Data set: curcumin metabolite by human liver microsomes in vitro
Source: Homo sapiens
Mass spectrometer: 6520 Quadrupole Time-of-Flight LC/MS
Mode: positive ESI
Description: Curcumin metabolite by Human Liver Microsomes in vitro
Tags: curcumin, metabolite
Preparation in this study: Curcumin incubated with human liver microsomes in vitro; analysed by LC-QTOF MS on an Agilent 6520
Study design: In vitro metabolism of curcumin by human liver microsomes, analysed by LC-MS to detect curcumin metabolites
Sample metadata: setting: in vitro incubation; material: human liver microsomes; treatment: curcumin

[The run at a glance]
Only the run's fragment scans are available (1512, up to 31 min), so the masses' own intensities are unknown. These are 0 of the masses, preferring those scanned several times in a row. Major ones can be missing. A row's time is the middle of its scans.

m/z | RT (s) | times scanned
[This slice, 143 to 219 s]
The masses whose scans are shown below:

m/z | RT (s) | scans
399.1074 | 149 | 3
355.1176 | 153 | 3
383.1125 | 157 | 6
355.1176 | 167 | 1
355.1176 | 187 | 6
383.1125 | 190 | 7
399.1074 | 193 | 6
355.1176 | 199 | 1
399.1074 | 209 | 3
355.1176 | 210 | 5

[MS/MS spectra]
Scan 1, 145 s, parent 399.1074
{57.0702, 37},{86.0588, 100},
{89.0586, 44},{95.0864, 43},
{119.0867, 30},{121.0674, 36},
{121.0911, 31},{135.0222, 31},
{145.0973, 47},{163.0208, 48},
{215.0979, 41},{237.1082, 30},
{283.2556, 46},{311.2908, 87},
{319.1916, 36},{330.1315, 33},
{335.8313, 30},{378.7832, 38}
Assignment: Low-mass fragments fit 89.0586 C4H9O2+, 86.0588 C4H8NO+, 57.0702 C4H9+. No formula scored well. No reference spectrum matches.

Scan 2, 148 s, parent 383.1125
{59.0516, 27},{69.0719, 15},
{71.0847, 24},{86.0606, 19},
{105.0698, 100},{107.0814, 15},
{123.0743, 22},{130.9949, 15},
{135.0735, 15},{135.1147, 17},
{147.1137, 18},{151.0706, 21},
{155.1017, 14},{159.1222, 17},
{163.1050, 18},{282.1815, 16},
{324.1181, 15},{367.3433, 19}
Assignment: Low-mass fragments fit 105.0698 C8H9+, 86.0606 C4H8NO+, 71.0847 C5H11+. No formula scored well. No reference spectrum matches.

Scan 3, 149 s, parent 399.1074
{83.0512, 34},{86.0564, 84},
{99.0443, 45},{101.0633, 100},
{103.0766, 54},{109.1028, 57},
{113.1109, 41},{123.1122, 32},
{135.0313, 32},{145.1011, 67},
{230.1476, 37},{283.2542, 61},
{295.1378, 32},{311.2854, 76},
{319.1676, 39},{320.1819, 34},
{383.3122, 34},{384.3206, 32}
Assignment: Low-mass fragments fit 145.1011 C11H13+, 99.0443 C5H7O2+. No formula scored well. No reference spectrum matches.

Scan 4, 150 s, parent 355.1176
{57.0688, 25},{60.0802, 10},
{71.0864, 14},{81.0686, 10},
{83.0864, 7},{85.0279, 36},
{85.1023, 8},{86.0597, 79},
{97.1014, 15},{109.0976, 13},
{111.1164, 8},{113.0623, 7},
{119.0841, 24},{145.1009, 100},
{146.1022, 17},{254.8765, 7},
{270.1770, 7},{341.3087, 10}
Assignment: Low-mass fragments fit 145.1009 C11H13+, 111.1164 C8H15+, 97.1014 C7H13+, 86.0597 C4H8NO+, 85.0279 C4H5O2+, 60.0802 C3H10N+, 57.0688 C4H9+. No formula scored well. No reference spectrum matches.

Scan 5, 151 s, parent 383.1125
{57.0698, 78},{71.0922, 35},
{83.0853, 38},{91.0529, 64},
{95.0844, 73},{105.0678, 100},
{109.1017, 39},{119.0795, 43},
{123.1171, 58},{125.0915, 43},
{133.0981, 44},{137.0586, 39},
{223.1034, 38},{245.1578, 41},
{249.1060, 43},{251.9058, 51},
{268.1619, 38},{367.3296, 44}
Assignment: Ion formula probably C21H19O7+. Some main peaks are unassigned, so the spectrum may be mixed.

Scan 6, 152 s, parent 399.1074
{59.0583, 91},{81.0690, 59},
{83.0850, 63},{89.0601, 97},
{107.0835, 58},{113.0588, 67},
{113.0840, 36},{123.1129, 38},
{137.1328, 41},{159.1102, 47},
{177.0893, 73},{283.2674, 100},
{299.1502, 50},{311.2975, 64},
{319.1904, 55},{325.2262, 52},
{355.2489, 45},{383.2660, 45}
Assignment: Low-mass fragments fit 137.1328 C10H17+, 89.0601 C4H9O2+, 83.0850 C6H11+, 81.0690 C6H9+. No formula scored well. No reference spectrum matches.

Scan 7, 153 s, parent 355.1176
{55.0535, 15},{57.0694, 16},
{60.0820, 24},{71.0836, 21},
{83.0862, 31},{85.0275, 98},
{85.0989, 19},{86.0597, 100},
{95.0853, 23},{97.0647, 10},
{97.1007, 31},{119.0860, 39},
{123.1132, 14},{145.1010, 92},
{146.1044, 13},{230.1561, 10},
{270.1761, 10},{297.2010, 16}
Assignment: Ion formula probably C20H19O6+. This scan alone may not settle the call.
Peak assignments:
- 145.1010: C11H13+
- 119.0860: C9H11+
- 97.0647: C6H9O+
- 95.0853: C7H11+
- 85.0275: C4H5O2+
- 83.0862: C6H11+
- 57.0694: C4H9+
- 55.0535: C4H7+

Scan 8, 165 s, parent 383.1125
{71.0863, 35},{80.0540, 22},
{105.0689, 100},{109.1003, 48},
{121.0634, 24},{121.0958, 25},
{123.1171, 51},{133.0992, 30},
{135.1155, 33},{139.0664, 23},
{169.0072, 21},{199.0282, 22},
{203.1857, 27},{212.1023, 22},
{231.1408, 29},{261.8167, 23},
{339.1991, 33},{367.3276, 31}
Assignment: Low-mass fragments fit 123.1171 C9H15+, 109.1003 C8H13+, 105.0689 C8H9+, 71.0863 C5H11+. No formula scored well. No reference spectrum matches.

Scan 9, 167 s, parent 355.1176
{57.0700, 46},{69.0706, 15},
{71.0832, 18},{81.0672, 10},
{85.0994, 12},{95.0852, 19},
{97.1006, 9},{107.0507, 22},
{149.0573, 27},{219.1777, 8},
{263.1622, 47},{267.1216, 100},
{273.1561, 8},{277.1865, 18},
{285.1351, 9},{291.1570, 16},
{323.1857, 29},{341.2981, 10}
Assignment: Ion formula probably C20H19O6+. Some main peaks are unassigned, so the spectrum may be mixed.

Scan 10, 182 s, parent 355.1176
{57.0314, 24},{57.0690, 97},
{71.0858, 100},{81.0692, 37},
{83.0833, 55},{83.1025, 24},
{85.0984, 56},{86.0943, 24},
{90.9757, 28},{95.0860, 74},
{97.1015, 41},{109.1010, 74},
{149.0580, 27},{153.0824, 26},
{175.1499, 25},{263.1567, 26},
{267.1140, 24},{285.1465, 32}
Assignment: Ion formula probably C20H19O6+. Some main peaks are unassigned, so the spectrum may be mixed.

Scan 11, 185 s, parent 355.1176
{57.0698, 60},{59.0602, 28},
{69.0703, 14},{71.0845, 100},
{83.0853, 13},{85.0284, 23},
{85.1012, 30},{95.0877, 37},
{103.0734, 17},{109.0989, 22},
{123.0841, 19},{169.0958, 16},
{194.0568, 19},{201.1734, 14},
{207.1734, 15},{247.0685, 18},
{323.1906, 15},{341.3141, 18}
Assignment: Low-mass fragments fit 85.1012 C6H13+, 85.0284 C4H5O2+, 83.0853 C6H11+, 71.0845 C5H11+, 69.0703 C5H9+, 59.0602 C2H7N2+, 57.0698 C4H9+. No formula scored well. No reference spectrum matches.

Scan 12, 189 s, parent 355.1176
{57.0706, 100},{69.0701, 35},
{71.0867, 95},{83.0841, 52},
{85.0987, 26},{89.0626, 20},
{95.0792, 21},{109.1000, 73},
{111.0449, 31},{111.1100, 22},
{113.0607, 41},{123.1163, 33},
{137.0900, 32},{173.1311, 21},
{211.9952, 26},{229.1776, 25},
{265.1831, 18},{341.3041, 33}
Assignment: Ion formula probably C20H19O6+. Some main peaks are unassigned, so the spectrum may be mixed.

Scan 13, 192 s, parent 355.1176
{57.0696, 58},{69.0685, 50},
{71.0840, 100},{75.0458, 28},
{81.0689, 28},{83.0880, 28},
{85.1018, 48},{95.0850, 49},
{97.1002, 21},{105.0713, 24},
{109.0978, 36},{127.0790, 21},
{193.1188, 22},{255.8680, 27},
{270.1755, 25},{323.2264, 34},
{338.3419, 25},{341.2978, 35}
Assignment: Low-mass fragments fit 97.1002 C7H13+, 95.0850 C7H11+, 85.1018 C6H13+, 81.0689 C6H9+, 57.0696 C4H9+. No formula scored well. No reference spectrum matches.

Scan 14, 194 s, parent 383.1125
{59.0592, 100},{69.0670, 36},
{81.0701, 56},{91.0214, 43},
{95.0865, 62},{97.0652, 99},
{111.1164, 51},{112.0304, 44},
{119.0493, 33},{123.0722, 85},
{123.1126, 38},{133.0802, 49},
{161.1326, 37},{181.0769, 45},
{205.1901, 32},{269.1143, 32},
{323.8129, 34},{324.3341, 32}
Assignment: Low-mass fragments fit 161.1326 C12H17+, 111.1164 C8H15+, 97.0652 C6H9O+, 81.0701 C6H9+, 59.0592 C2H7N2+. No formula scored well. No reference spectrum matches.

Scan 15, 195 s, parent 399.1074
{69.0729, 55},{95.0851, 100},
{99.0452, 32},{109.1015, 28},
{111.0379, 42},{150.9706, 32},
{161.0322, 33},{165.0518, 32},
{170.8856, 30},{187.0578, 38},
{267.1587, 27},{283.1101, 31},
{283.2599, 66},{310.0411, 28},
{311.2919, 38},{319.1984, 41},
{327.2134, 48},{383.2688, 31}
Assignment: Low-mass fragments fit 109.1015 C8H13+, 95.0851 C7H11+. No formula scored well. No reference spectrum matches.

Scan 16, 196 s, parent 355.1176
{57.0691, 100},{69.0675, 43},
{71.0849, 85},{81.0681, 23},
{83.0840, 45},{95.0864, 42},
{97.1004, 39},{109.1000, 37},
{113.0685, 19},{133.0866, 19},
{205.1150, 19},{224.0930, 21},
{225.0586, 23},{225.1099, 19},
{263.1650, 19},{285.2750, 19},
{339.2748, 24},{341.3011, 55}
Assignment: Ion formula probably C20H19O6+. Some main peaks are unassigned, so the spectrum may be mixed.

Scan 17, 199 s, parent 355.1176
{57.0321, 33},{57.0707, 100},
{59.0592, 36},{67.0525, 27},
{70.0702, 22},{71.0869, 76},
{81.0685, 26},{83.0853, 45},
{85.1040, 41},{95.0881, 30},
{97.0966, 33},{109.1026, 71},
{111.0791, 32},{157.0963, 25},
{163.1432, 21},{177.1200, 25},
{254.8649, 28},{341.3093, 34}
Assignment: Low-mass fragments fit 163.1432 C7H19N2O2+, 83.0853 C6H11+, 59.0592 C2H7N2+, 57.0707 C4H9+. No formula scored well. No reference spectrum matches.

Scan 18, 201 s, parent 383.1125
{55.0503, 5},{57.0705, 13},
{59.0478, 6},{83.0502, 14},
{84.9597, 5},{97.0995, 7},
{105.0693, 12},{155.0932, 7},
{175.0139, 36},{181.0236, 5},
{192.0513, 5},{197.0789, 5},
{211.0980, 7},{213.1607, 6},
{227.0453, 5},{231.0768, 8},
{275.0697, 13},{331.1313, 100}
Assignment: Low-mass fragments fit 105.0693 C8H9+, 57.0705 C4H9+. No formula scored well. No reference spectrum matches.

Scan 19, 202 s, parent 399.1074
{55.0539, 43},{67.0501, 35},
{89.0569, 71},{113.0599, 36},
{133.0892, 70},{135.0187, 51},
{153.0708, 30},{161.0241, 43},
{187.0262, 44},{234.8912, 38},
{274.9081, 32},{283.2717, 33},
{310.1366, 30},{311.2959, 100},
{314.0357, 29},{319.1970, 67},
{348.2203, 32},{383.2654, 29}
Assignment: Low-mass fragments fit 113.0599 C6H9O2+, 55.0539 C4H7+. No formula scored well. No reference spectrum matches.

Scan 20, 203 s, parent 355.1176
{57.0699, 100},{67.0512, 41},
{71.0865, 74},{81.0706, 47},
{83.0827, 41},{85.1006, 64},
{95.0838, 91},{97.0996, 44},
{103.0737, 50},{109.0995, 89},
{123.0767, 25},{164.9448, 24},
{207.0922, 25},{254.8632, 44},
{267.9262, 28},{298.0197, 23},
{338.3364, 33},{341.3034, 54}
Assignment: Ion formula probably C20H19O6+. Some main peaks are unassigned, so the spectrum may be mixed.

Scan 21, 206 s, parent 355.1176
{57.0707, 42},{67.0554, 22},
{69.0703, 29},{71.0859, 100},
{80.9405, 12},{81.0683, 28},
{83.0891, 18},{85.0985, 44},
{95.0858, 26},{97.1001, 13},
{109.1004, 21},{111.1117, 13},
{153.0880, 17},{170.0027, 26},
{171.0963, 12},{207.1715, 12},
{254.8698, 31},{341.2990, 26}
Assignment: Ion formula probably C20H19O6+. Some main peaks are unassigned, so the spectrum may be mixed.

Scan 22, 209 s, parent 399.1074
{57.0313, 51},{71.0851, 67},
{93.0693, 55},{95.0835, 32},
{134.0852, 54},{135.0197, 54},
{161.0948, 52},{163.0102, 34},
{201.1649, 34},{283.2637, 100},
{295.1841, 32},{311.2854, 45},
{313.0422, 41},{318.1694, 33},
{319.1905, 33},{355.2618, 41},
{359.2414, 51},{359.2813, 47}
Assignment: Low-mass fragments fit 93.0693 C7H9+, 71.0851 C5H11+. No formula scored well. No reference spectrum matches.

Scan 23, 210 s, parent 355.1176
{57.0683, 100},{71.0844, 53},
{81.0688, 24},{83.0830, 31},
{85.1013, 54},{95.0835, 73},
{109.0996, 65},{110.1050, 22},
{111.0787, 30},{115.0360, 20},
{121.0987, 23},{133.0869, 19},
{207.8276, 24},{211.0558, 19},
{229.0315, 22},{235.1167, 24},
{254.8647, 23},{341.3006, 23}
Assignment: Low-mass fragments fit 85.1013 C6H13+, 71.0844 C5H11+. No formula scored well. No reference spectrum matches.

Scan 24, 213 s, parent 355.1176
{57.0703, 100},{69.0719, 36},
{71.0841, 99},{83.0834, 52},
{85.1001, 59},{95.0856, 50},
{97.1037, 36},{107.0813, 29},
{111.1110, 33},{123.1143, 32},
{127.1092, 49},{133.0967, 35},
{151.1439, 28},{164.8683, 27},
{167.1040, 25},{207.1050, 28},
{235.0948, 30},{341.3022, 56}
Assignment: Ion formula probably C20H19O6+. Some main peaks are unassigned, so the spectrum may be mixed.

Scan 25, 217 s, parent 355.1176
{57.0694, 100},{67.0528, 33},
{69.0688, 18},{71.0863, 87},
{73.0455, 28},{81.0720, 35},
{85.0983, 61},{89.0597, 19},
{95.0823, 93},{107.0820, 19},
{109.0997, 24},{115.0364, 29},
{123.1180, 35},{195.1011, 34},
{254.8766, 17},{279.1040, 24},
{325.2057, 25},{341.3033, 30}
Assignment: Ion formula probably C20H19O6+. Some main peaks are unassigned, so the spectrum may be mixed.

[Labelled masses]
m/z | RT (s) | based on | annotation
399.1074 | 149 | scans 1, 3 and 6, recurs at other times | unassigned (perhaps background, or a peak's tail)
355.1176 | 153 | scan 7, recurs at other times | tentatively C20H19O6+ (perhaps background, or a peak's tail)
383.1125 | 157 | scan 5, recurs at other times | tentatively C21H19O7+ (the spectrum may be mixed) (perhaps background, or a peak's tail)
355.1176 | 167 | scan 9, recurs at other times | tentatively C20H19O6+ (the spectrum may be mixed) (perhaps background, or a peak's tail)
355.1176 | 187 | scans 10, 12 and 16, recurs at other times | tentatively C20H19O6+ (the spectrum may be mixed) (perhaps background, or a peak's tail)
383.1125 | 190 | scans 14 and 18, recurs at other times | unassigned (perhaps background, or a peak's tail)
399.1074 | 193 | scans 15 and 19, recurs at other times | unassigned (perhaps background, or a peak's tail)
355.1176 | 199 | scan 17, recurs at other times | unassigned (perhaps background, or a peak's tail)
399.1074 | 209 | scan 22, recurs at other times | unassigned (perhaps background, or a peak's tail)
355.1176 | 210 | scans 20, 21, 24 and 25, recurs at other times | tentatively C20H19O6+ (the spectrum may be mixed) (perhaps background, or a peak's tail)